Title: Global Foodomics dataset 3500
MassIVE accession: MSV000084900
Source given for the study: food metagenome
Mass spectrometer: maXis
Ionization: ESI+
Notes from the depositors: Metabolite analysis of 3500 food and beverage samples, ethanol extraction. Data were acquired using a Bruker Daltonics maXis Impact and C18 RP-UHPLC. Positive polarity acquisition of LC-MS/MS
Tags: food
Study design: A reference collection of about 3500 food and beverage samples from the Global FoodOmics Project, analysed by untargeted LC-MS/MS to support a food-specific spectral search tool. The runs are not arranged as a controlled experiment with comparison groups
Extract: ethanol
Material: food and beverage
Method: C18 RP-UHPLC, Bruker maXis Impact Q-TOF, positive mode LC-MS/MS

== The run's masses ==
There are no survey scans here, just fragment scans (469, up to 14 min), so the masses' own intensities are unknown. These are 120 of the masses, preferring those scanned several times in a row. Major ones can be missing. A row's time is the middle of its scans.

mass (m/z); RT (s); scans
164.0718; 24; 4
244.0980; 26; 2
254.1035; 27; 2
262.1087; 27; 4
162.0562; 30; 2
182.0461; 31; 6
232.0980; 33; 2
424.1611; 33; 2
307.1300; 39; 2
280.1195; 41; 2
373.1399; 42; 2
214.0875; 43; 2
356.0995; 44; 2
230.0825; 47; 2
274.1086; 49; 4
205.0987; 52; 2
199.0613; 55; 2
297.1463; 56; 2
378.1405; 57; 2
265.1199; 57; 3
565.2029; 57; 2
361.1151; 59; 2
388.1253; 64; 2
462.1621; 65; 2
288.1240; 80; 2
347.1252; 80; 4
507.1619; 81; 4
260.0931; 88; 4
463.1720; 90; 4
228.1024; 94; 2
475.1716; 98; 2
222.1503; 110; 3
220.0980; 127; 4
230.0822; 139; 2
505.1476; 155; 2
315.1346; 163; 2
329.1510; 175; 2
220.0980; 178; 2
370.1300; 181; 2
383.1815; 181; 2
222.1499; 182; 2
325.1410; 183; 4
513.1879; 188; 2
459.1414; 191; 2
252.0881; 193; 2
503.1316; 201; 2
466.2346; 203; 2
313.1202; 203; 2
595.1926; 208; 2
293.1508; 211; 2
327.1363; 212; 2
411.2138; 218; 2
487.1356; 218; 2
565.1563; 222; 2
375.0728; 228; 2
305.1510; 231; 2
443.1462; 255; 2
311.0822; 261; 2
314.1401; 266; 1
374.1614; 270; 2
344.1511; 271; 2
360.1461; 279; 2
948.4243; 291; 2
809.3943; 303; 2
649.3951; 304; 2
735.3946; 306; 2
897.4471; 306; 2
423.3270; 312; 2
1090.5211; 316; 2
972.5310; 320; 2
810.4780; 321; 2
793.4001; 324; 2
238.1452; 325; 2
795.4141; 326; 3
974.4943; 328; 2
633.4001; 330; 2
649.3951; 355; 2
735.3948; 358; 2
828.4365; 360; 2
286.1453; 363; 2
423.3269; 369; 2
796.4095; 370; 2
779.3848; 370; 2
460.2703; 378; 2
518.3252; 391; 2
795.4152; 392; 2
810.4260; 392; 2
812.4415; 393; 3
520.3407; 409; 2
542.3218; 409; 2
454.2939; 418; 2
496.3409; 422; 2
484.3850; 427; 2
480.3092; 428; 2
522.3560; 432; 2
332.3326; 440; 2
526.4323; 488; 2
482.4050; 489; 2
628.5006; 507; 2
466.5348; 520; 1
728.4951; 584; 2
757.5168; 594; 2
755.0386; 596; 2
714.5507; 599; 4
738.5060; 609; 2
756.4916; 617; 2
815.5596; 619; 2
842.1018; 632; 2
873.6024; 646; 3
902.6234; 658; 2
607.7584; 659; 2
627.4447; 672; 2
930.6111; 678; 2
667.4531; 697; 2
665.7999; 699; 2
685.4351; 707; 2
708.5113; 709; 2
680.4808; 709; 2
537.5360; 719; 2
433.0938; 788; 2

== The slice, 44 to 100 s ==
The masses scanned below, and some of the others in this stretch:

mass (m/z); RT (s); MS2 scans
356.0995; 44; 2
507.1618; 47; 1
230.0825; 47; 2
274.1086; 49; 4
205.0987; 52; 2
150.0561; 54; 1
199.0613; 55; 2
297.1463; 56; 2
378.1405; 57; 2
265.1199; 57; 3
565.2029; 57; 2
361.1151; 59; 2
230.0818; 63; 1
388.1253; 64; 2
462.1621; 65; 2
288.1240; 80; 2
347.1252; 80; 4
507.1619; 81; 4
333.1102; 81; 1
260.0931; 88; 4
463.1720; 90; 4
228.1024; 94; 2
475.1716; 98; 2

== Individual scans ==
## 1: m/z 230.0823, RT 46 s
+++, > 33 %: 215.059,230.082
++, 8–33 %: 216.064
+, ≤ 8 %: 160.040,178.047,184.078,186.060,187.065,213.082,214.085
Ion C13H12NO3+, likely [M+H]+ of C13H11NO3; structure open.
Peak formulas, by exact mass:
- m/z 230.082 precursor
- m/z 184.078 C12H10NO+ (CH2O2 lost)
- m/z 160.040 C9H6NO2+ (C4H6O lost)

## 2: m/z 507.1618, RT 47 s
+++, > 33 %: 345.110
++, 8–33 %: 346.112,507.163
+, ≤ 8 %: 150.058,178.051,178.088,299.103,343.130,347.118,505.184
Ion C23H27N2O11+, likely [M+H]+ of C23H26N2O11; structure open.
Peak formulas, by exact mass:
- m/z 507.163 precursor
- m/z 345.110 C17H17N2O6+
Possible structures (probability):
- 2-Decarboxybetanin, O=C(O)C1=CC(=CC=[N+]2CCc3cc(OC4OC(CO)C(O)C(O)C4O)c(O)cc32)CC(C(=O)O)N1 as [M]+: 0.09
- O=C(O)C1CC(C=CN2c3cc(O)c(OC4OC(CO)C(O)C(O)C4O)cc3CC2C(=O)O)=CC=N1 as [M+H]+: 0.07
- none of these: 0.84

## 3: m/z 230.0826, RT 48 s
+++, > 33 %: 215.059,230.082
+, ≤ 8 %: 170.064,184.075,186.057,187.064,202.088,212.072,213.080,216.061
Ion C13H12NO3+, likely [M+H]+ of C13H11NO3; structure open.
Peak formulas, by exact mass:
- m/z 230.082 precursor
- m/z 212.072 C13H10NO2+ (H2O lost)
- m/z 202.088 C12H12NO2+ (CO lost)
- m/z 186.057 C11H8NO2+ (C2H4O lost)
- m/z 184.075 C12H10NO+ (CH2O2 lost)

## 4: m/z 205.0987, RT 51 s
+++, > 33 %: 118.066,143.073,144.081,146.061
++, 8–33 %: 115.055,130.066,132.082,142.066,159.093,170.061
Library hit: Tryptophan; C11H12N2O2; [M+H]+; O=C(O)C(N)Cc1c[nH]c2ccccc12. Belongs to Organoheterocyclic compounds / Indoles and derivatives.
Peak formulas, by exact mass:
- m/z 170.061 C11H8NO+ (H2O + NH3 lost)
- m/z 159.093 C10H11N2+ tryptophan immonium
- m/z 146.061 C9H8NO+ (C2H5NO lost)
- m/z 144.081 C10H10N+ (CH3NO2 lost)
- m/z 142.066 C10H8N+ (CH5NO2 lost)
- m/z 132.082 C9H10N+ (*Cc1c[nH]c2ccccc12)
- m/z 130.066 C9H8N+ indolylmethyl (quinolinium)
- m/z 118.066 C8H8N+ (*c1c[nH]c2ccccc12)
- m/z 115.055 C9H7+ (C2H6N2O2 lost)

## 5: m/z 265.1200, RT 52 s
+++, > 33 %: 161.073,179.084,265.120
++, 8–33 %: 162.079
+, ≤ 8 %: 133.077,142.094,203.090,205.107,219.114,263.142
Ion C13H17N2O4+, likely [M+H]+ of C13H16N2O4; structure open.
Peak formulas, by exact mass:
- m/z 265.120 precursor
- m/z 219.114 C12H15N2O2+ (CH2O2 lost)
- m/z 179.084 C9H11N2O2+ (C4H6O2 lost)
- m/z 161.073 C9H9N2O+
- m/z 133.077 C8H9N2+

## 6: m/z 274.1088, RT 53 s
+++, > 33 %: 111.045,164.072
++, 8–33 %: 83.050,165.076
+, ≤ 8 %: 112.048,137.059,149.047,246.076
Tentative composition C15H16NO4+.
Peak formulas, by exact mass:
- m/z 164.072 C9H10NO2+
- m/z 111.045 C6H7O2+
- m/z 83.050 C5H7O+

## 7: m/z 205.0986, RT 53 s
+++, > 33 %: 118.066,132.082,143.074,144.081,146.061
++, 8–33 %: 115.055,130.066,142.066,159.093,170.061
Neutral formula C11H12N2O2 ([M+H]+); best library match Tryptophan, SMILES [nH]1cc(CC(N)C(=O)O)c2ccccc12. Class: Organoheterocyclic compounds > Indoles and derivatives.
Peak formulas, by exact mass:
- m/z 170.061 C11H8NO+ (H2O + NH3 lost)
- m/z 159.093 C10H11N2+ tryptophan immonium
- m/z 146.061 C9H8NO+ (C2H5NO lost)
- m/z 144.081 C10H10N+ (CH3NO2 lost)
- m/z 142.066 C10H8N+ (CH5NO2 lost)
- m/z 132.082 C9H10N+ (*Cc1c[nH]c2ccccc12)
- m/z 130.066 C9H8N+ indolylmethyl (quinolinium)
- m/z 118.066 C8H8N+ (*c1c[nH]c2ccccc12)
- m/z 115.055 C9H7+ (C2H6N2O2 lost)

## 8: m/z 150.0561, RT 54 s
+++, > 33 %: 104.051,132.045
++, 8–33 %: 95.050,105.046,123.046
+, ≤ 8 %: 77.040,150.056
[M+H]+ of C8H7NO2, probably 5,6-Dihydroxyindole, Oc1cc2cc[nH]c2cc1O. Class: Indoles and derivatives.
Peak formulas, by exact mass:
- m/z 150.056 precursor
- m/z 132.045 C8H6NO+ (H2O lost)
- m/z 123.046 C7H7O2+ (HCN lost)
- m/z 104.051 C7H6N+ (CH2O2 lost)
- m/z 95.050 C6H7O+ (C2HNO lost)
- m/z 77.040 C6H5+ phenyl
Possible structures for C8H7NO2 [M+H]+ (probability):
- 5,6-Dihydroxyindole, Oc1cc2cc[nH]c2cc1O: 0.71
- none of these: 0.29

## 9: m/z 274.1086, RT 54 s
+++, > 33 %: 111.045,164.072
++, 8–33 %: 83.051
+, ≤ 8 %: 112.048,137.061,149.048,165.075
Tentative composition C15H16NO4+.
Peak formulas, by exact mass:
- m/z 164.072 C9H10NO2+
- m/z 111.045 C6H7O2+
- m/z 83.051 C5H7O+

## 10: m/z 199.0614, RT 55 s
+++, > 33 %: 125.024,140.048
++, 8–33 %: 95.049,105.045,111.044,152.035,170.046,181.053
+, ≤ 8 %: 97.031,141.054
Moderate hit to Syringic acid, c1(O)c(OC)cc(C(=O)O)cc1OC; C9H10O5 as [M+H]+. The formula is firmer than the structure. (Benzene and substituted derivatives).
Peak formulas, by exact mass:
- m/z 125.024 C6H5O3+ (C3H6O2 lost)
- m/z 111.044 C6H7O2+ (C3H4O3 lost)
- m/z 97.031 C5H5O2+
- m/z 95.049 C6H7O+

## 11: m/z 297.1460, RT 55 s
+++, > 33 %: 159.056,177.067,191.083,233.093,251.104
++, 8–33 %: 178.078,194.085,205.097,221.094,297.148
Tentative composition C14H21N2O5+.
Peak formulas, by exact mass:
- m/z 297.148 precursor
- m/z 251.104 C12H15N2O4+ (C2H6O lost)
- m/z 233.093 C12H13N2O3+
- m/z 221.094 C11H13N2O3+ (C3H8O2 lost)
- m/z 205.097 C11H13N2O2+ (C3H8O3 lost)
- m/z 191.083 C10H11N2O2+
- m/z 177.067 C9H9N2O2+
- m/z 159.056 C9H7N2O+
Possible structures for C14H20N2O5 [M+H]+ (probability):
- CCOC(=O)CCc1c(CC(=O)OCC)c[nH]c1C=NO: 0.26
- none of these: 0.74

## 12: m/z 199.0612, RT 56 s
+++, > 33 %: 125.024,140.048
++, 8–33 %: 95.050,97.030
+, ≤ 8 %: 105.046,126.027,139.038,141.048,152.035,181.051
Level 3: C9H10O5 | [M+H]+ | Syringic acid or isomer | COc1cc(C(=O)O)cc(OC)c1O. Compound class: Benzenoids > Benzene and substituted derivatives.
Peak formulas, by exact mass:
- m/z 181.051 C9H9O4+ (H2O lost)
- m/z 125.024 C6H5O3+ (C3H6O2 lost)
- m/z 97.030 C5H5O2+
- m/z 95.050 C6H7O+

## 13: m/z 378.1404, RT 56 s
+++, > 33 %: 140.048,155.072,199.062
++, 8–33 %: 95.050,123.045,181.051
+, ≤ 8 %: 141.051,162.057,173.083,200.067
[M+NH4]+ of C15H20O10: Glucosyringic acid, COc1cc(C(=O)O)cc(OC)c1OC1OC(CO)C(O)C(O)C1O, or an isomer much like it. Class: Tannins.
Peak formulas, by exact mass:
- m/z 199.062 C9H11O5+
- m/z 181.051 C9H9O4+
- m/z 173.083 C8H13O4+
- m/z 162.057 C9H8NO2+
- m/z 155.072 C8H11O3+
- m/z 123.045 C7H7O2+
- m/z 95.050 C6H7O+
Possible structures for C15H20O10 [M+NH4]+ (probability):
- Glucosyringic acid, COc1cc(C(=O)O)cc(OC)c1OC1OC(CO)C(O)C(O)C1O: 0.40
- Benzoic acid + 1O, 2MeO, O-Hex, COc1cc(C(=O)OC2OC(CO)C(O)C(O)C2O)cc(OC)c1O: 0.12
- none of these: 0.48

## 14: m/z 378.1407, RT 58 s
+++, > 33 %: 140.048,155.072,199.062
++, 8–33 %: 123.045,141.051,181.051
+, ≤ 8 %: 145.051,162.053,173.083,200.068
[M+NH4]+ of C15H20O10: Glucosyringic acid, COc1cc(C(=O)O)cc(OC)c1OC1OC(CO)C(O)C(O)C1O, or an isomer much like it. Class: Tannins.
Peak formulas, by exact mass:
- m/z 199.062 C9H11O5+
- m/z 181.051 C9H9O4+
- m/z 173.083 C8H13O4+
- m/z 155.072 C8H11O3+
- m/z 145.051 C6H9O4+
- m/z 123.045 C7H7O2+
Possible structures for C15H20O10 [M+NH4]+ (probability):
- Glucosyringic acid, COc1cc(C(=O)O)cc(OC)c1OC1OC(CO)C(O)C(O)C1O: 0.40
- Benzoic acid + 1O, 2MeO, O-Hex, COc1cc(C(=O)OC2OC(CO)C(O)C(O)C2O)cc(OC)c1O: 0.12
- none of these: 0.48

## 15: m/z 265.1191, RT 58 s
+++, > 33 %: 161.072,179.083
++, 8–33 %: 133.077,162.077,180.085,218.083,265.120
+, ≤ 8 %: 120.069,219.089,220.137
Ion C13H17N2O4+, likely [M+H]+ of C13H16N2O4; structure open.
Peak formulas, by exact mass:
- m/z 218.083 C12H12NO3+ (CH5NO lost)
- m/z 179.083 C9H11N2O2+ (C4H6O2 lost)
- m/z 161.072 C9H9N2O+
- m/z 133.077 C8H9N2+

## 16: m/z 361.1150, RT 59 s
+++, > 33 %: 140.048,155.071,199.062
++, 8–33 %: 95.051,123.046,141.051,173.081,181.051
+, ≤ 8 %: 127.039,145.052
Appears at about the same time as scan 13, and the two masses fit one molecule, C15H20O10, as [M+NH4]+ there and [M+H]+ here. So this ion is probably C15H21O10+.
Peak formulas, by exact mass:
- m/z 199.062 C9H11O5+
- m/z 181.051 C9H9O4+
- m/z 155.071 C8H11O3+
- m/z 123.046 C7H7O2+
- m/z 95.051 C6H7O+

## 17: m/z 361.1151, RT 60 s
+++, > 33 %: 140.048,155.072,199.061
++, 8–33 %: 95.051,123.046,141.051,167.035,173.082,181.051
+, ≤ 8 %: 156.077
Elutes with scan 13, and together they fit one molecule, C15H20O10, as [M+NH4]+ there and [M+H]+ here. So this ion is probably C15H21O10+.
Peak formulas, by exact mass:
- m/z 199.061 C9H11O5+
- m/z 181.051 C9H9O4+
- m/z 155.072 C8H11O3+
- m/z 123.046 C7H7O2+
- m/z 95.051 C6H7O+

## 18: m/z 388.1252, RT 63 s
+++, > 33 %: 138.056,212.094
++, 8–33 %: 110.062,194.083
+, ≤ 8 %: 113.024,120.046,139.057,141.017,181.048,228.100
Ion C16H22NO10+, likely [M+H]+ of C16H21NO10; structure open.
Peak formulas, by exact mass:
- m/z 212.094 C10H14NO4+
- m/z 194.083 C10H12NO3+
- m/z 138.056 C7H8NO2+
- m/z 120.046 C7H6NO+
- m/z 113.024 C5H5O3+
- m/z 110.062 C6H8NO+

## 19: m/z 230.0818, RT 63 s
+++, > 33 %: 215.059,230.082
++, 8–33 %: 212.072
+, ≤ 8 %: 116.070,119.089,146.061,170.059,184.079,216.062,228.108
Ion C13H12NO3+, likely [M+H]+ of C13H11NO3; structure open.
Peak formulas, by exact mass:
- m/z 230.082 precursor
- m/z 212.072 C13H10NO2+ (H2O lost)
- m/z 184.079 C12H10NO+ (CH2O2 lost)
- m/z 170.059 C11H8NO+ (C2H4O2 lost)
- m/z 146.061 C9H8NO+ (C4H4O2 lost)

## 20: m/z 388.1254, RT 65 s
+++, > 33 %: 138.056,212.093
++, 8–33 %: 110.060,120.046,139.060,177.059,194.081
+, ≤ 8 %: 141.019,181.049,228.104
Ion C16H22NO10+, likely [M+H]+ of C16H21NO10; structure open.
Peak formulas, by exact mass:
- m/z 228.104 C14H14NO2+
- m/z 212.093 C10H14NO4+
- m/z 194.081 C10H12NO3+
- m/z 181.049 C9H9O4+
- m/z 141.019 C6H5O4+
- m/z 138.056 C7H8NO2+
- m/z 120.046 C7H6NO+
- m/z 110.060 C6H8NO+

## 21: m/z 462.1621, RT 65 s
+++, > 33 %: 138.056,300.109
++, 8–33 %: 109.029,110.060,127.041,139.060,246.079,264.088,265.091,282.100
Ion C19H28NO12+, likely [M+H]+ of C19H27NO12; structure open.
Peak formulas, by exact mass:
- m/z 300.109 C13H18NO7+
- m/z 282.100 C13H16NO6+
- m/z 264.088 C13H14NO5+
- m/z 246.079 C13H12NO4+
- m/z 138.056 C7H8NO2+
- m/z 127.041 C6H7O3+
- m/z 110.060 C6H8NO+
- m/z 109.029 C6H5O2+

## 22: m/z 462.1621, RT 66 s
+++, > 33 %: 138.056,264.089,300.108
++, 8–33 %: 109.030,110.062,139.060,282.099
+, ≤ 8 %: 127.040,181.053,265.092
Ion C19H28NO12+, likely [M+H]+ of C19H27NO12; structure open.
Peak formulas, by exact mass:
- m/z 282.099 C13H16NO6+
- m/z 264.089 C13H14NO5+
- m/z 138.056 C7H8NO2+
- m/z 127.040 C6H7O3+
- m/z 110.062 C6H8NO+
- m/z 109.030 C6H5O2+

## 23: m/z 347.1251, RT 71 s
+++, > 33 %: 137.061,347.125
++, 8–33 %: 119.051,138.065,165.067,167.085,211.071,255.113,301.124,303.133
[M+H]+ of C17H18N2O6, probably Miraxanthin V, O=C(O)C1=CC(=CC=NCCc2ccc(O)c(O)c2)CC(C(=O)O)N1. Class: Carboxylic acids and derivatives.
Peak formulas, by exact mass:
- m/z 347.125 precursor
- m/z 301.124 C16H17N2O4+ (CH2O2 lost)
- m/z 211.071 C9H11N2O4+ (*N=CC=C1C=C(C(=O)O)NC(C(=O)O)C1)
- m/z 165.067 C8H9N2O2+
- m/z 137.061 C8H9O2+ (*CCc1ccc(O)c(O)c1)
- m/z 119.051 C8H7O+
Possible structures for C17H18N2O6 [M+H]+ (probability):
- Miraxanthin V, O=C(O)C1=CC(=CC=NCCc2ccc(O)c(O)c2)CC(C(=O)O)N1: 0.76
- none of these: 0.24

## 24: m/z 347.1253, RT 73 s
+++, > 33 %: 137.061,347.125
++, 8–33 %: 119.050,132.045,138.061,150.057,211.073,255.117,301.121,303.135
[M+H]+ of C17H18N2O6, probably Miraxanthin V, O=C(O)C1=CC(=CC=NCCc2ccc(O)c(O)c2)CC(C(=O)O)N1. Class: Carboxylic acids and derivatives.
Peak formulas, by exact mass:
- m/z 347.125 precursor
- m/z 303.135 C16H19N2O4+ (CO2 lost)
- m/z 301.121 C16H17N2O4+ (CH2O2 lost)
- m/z 255.117 C15H15N2O2+ (C2H4O4 lost)
- m/z 211.073 C9H11N2O4+ (*N=CC=C1C=C(C(=O)O)NC(C(=O)O)C1)
- m/z 150.057 C8H8NO2+
- m/z 137.061 C8H9O2+ (*CCc1ccc(O)c(O)c1)
- m/z 132.045 C8H6NO+
- m/z 119.050 C8H7O+
Possible structures for C17H18N2O6 [M+H]+ (probability):
- Miraxanthin V, O=C(O)C1=CC(=CC=NCCc2ccc(O)c(O)c2)CC(C(=O)O)N1: 0.76
- none of these: 0.24

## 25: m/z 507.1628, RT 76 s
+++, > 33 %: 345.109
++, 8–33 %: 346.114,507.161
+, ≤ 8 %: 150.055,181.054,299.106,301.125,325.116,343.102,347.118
Ion C23H27N2O11+, likely [M+H]+ of C23H26N2O11; structure open.
Peak formulas, by exact mass:
- m/z 507.161 precursor
- m/z 345.109 C17H17N2O6+
Possible structures (probability):
- 2-Decarboxybetanin, O=C(O)C1=CC(=CC=[N+]2CCc3cc(OC4OC(CO)C(O)C(O)C4O)c(O)cc32)CC(C(=O)O)N1 as [M]+: 0.09
- O=C(O)C1CC(C=CN2c3cc(O)c(OC4OC(CO)C(O)C(O)C4O)cc3CC2C(=O)O)=CC=N1 as [M+H]+: 0.07
- none of these: 0.84

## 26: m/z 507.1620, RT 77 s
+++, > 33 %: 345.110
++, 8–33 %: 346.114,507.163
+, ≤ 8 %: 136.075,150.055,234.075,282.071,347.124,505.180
Ion C23H27N2O11+, likely [M+H]+ of C23H26N2O11; structure open.
Peak formulas, by exact mass:
- m/z 507.163 precursor
- m/z 345.110 C17H17N2O6+
Possible structures (probability):
- 2-Decarboxybetanin, O=C(O)C1=CC(=CC=[N+]2CCc3cc(OC4OC(CO)C(O)C(O)C4O)c(O)cc32)CC(C(=O)O)N1 as [M]+: 0.09
- O=C(O)C1CC(C=CN2c3cc(O)c(OC4OC(CO)C(O)C(O)C4O)cc3CC2C(=O)O)=CC=N1 as [M+H]+: 0.07
- none of these: 0.84

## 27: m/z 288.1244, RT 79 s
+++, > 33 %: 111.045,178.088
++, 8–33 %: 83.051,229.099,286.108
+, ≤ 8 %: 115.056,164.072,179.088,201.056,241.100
The ion is C16H18NO4+.
Peak formulas, by exact mass:
- m/z 201.056 C12H9O3+ (C4H9NO lost)
- m/z 179.088 C14H11+
- m/z 178.088 C10H12NO2+
- m/z 164.072 C9H10NO2+
- m/z 115.056 C9H7+
- m/z 111.045 C6H7O2+
- m/z 83.051 C5H7O+

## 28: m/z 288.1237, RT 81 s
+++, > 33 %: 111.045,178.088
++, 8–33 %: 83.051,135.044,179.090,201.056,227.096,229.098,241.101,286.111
The ion is C16H18NO4+.
Peak formulas, by exact mass:
- m/z 201.056 C12H9O3+ (C4H9NO lost)
- m/z 178.088 C10H12NO2+
- m/z 135.044 C8H7O2+
- m/z 111.045 C6H7O2+
- m/z 83.051 C5H7O+

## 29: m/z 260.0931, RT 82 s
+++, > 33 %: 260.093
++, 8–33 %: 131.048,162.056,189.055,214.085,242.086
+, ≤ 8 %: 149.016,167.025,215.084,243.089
Tentative composition C14H14NO4+. This scan alone may not settle the call.

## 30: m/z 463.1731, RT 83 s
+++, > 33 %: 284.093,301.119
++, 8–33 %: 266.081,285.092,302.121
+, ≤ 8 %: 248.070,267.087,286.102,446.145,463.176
Losses from the precursor: C6H10O5 to 301.119. Ranked ion formulas (unconfirmed): C22H27N2O9+ 0.54. Top candidate: [M+H]+ of C22H26N2O9. If C22H27N2O9+: peaks explained: 446.145 C22H24NO9+, 301.119 C16H17N2O4+, 284.093 C16H14NO4+, 266.081 C16H12NO3+. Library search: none.

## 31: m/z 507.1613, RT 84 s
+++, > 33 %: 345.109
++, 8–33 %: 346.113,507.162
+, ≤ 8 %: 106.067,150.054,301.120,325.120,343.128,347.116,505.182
Ion C23H27N2O11+, likely [M+H]+ of C23H26N2O11; structure open.
Peak formulas, by exact mass:
- m/z 507.162 precursor
- m/z 345.109 C17H17N2O6+
Possible structures (probability):
- 2-Decarboxybetanin, O=C(O)C1=CC(=CC=[N+]2CCc3cc(OC4OC(CO)C(O)C(O)C4O)c(O)cc32)CC(C(=O)O)N1 as [M]+: 0.09
- O=C(O)C1CC(C=CN2c3cc(O)c(OC4OC(CO)C(O)C(O)C4O)cc3CC2C(=O)O)=CC=N1 as [M+H]+: 0.07
- none of these: 0.84

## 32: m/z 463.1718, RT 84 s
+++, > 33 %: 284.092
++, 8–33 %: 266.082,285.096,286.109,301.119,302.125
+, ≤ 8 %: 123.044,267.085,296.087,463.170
Losses from the precursor: C6H10O5 to 301.119. Ranked ion formulas (unconfirmed): C22H27N2O9+ 0.11. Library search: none.

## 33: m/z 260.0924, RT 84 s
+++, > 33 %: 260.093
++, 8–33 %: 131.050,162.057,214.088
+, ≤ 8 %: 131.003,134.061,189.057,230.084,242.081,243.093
Tentative composition C14H14NO4+.
Peak formulas, by exact mass:
- m/z 260.093 precursor
- m/z 242.081 C14H12NO3+ (H2O lost)
- m/z 230.084 C13H12NO3+ (CH2O lost)
- m/z 214.088 C13H12NO2+ (CH2O2 lost)
- m/z 189.057 C11H9O3+ (C3H5NO lost)
- m/z 162.057 C9H8NO2+ (C5H6O2 lost)
- m/z 134.061 C8H8NO+
- m/z 131.050 C9H7O+

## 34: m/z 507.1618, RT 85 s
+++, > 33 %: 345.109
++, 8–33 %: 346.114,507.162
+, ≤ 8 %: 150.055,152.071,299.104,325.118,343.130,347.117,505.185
Ion C23H27N2O11+, likely [M+H]+ of C23H26N2O11; structure open.
Peak formulas, by exact mass:
- m/z 507.162 precursor
- m/z 345.109 C17H17N2O6+
Possible structures (probability):
- 2-Decarboxybetanin, O=C(O)C1=CC(=CC=[N+]2CCc3cc(OC4OC(CO)C(O)C(O)C4O)c(O)cc32)CC(C(=O)O)N1 as [M]+: 0.09
- O=C(O)C1CC(C=CN2c3cc(O)c(OC4OC(CO)C(O)C(O)C4O)cc3CC2C(=O)O)=CC=N1 as [M+H]+: 0.07
- none of these: 0.84

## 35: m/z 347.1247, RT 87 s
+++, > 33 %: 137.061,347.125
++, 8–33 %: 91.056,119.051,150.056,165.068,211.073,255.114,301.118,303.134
[M+H]+ of C17H18N2O6, probably Miraxanthin V, O=C(O)C1=CC(=CC=NCCc2ccc(O)c(O)c2)CC(C(=O)O)N1. Class: Carboxylic acids and derivatives.
Peak formulas, by exact mass:
- m/z 347.125 precursor
- m/z 303.134 C16H19N2O4+ (CO2 lost)
- m/z 301.118 C16H17N2O4+ (CH2O2 lost)
- m/z 255.114 C15H15N2O2+ (C2H4O4 lost)
- m/z 211.073 C9H11N2O4+ (*N=CC=C1C=C(C(=O)O)NC(C(=O)O)C1)
- m/z 165.068 C8H9N2O2+
- m/z 150.056 C8H8NO2+
- m/z 137.061 C8H9O2+ (*CCc1ccc(O)c(O)c1)
- m/z 119.051 C8H7O+
- m/z 91.056 C7H7+ benzyl/tropylium
Possible structures for C17H18N2O6 [M+H]+ (probability):
- Miraxanthin V, O=C(O)C1=CC(=CC=NCCc2ccc(O)c(O)c2)CC(C(=O)O)N1: 0.76
- none of these: 0.24

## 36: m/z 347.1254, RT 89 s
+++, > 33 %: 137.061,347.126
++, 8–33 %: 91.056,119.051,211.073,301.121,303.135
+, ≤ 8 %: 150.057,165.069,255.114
[M+H]+ of C17H18N2O6, probably Miraxanthin V, O=C(O)C1=CC(=CC=NCCc2ccc(O)c(O)c2)CC(C(=O)O)N1. Class: Carboxylic acids and derivatives.
Peak formulas, by exact mass:
- m/z 347.126 precursor
- m/z 303.135 C16H19N2O4+ (CO2 lost)
- m/z 301.121 C16H17N2O4+ (CH2O2 lost)
- m/z 255.114 C15H15N2O2+ (C2H4O4 lost)
- m/z 211.073 C9H11N2O4+ (*N=CC=C1C=C(C(=O)O)NC(C(=O)O)C1)
- m/z 165.069 C8H9N2O2+
- m/z 150.057 C8H8NO2+
- m/z 137.061 C8H9O2+ (*CCc1ccc(O)c(O)c1)
- m/z 119.051 C8H7O+
- m/z 91.056 C7H7+ benzyl/tropylium
Possible structures for C17H18N2O6 [M+H]+ (probability):
- Miraxanthin V, O=C(O)C1=CC(=CC=NCCc2ccc(O)c(O)c2)CC(C(=O)O)N1: 0.76
- none of these: 0.24

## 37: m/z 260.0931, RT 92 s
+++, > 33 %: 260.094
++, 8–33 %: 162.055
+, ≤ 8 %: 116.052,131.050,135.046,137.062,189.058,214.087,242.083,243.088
Tentative composition C14H14NO4+. This scan alone may not settle the call.
Peak formulas, by exact mass:
- m/z 260.094 precursor
- m/z 242.083 C14H12NO3+ (H2O lost)
- m/z 214.087 C13H12NO2+ (CH2O2 lost)
- m/z 189.058 C11H9O3+ (C3H5NO lost)
- m/z 162.055 C9H8NO2+ (C5H6O2 lost)
- m/z 137.062 C8H9O2+
- m/z 135.046 C8H7O2+
- m/z 131.050 C9H7O+
- m/z 116.052 C8H6N+

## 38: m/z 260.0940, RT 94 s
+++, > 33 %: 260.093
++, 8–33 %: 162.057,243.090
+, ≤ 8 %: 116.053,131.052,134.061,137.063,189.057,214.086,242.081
Tentatively OCc1ccc(C2=NCCc3cc(O)c(O)cc32)o1 (C14H13NO4, [M+H]+).
Peak formulas, by exact mass:
- m/z 260.093 precursor
- m/z 242.081 C14H12NO3+ (H2O lost)
- m/z 214.086 C13H12NO2+ (CH2O2 lost)
- m/z 189.057 C11H9O3+ (C3H5NO lost)
- m/z 162.057 C9H8NO2+ (C5H6O2 lost)
- m/z 134.061 C8H8NO+
- m/z 131.052 C9H7O+
Possible structures for C14H13NO4 [M+H]+ (probability):
- OCc1ccc(C2=NCCc3cc(O)c(O)cc32)o1: 0.55
- none of these: 0.45

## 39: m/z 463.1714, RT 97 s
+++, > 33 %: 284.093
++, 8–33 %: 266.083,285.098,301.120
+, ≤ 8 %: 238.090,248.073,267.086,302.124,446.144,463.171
Losses from the precursor: C6H10O5 to 301.120. Ranked ion formulas (unconfirmed): C26H27N2O4S+ 0.23; C22H27N2O9+ 0.23; C17H27N4O11+ 0.09. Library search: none.

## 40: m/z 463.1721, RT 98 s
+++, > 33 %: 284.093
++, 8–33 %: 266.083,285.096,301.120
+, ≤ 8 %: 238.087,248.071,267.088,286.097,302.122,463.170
Losses from the precursor: C6H10O5 to 301.120. Ranked ion formulas (unconfirmed): C22H27N2O9+ 0.44; C26H27N2O4S+ 0.13. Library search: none.

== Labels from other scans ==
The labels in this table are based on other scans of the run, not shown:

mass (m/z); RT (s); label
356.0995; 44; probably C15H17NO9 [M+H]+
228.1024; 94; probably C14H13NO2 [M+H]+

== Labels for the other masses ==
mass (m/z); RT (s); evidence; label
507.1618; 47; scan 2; probably C23H26N2O11 [M+H]+
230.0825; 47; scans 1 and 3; probably C13H11NO3 [M+H]+
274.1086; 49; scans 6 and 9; tentatively C15H16NO4+
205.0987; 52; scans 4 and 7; putatively Tryptophan, C11H12N2O2 [M+H]+
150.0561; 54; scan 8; likely 5,6-Dihydroxyindole, C8H7NO2 [M+H]+
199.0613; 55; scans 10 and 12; tentatively Syringic acid or an isomer, C9H10O5 [M+H]+
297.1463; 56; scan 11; tentatively C14H21N2O5+
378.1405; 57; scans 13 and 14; Glucosyringic acid or an isomer, C15H20O10 [M+NH4]+
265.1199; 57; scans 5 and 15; probably C13H16N2O4 [M+H]+
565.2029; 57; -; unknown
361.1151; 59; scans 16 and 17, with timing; probably [M+H]+ of the molecule that gives 378.1405 (Glucosyringic acid or an isomer)
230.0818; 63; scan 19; probably C13H11NO3 [M+H]+
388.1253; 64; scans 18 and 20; probably C16H21NO10 [M+H]+
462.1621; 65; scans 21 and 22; probably C19H27NO12 [M+H]+
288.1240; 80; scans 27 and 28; C16H18NO4+
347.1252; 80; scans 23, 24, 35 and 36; likely Miraxanthin V, C17H18N2O6 [M+H]+
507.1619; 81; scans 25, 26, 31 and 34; probably C23H26N2O11 [M+H]+
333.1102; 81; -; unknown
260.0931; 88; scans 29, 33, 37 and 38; tentatively OCc1ccc(C2=NCCc3cc(O)c(O)cc32)o1, C14H13NO4 [M+H]+
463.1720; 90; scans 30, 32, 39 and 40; unknown
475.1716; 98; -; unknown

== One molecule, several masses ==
- At 57 s, 2 masses probably come from one molecule, Glucosyringic acid or an isomer (C15H20O10): 378.1405 [M+NH4]+ and 361.1151 [M+H]+.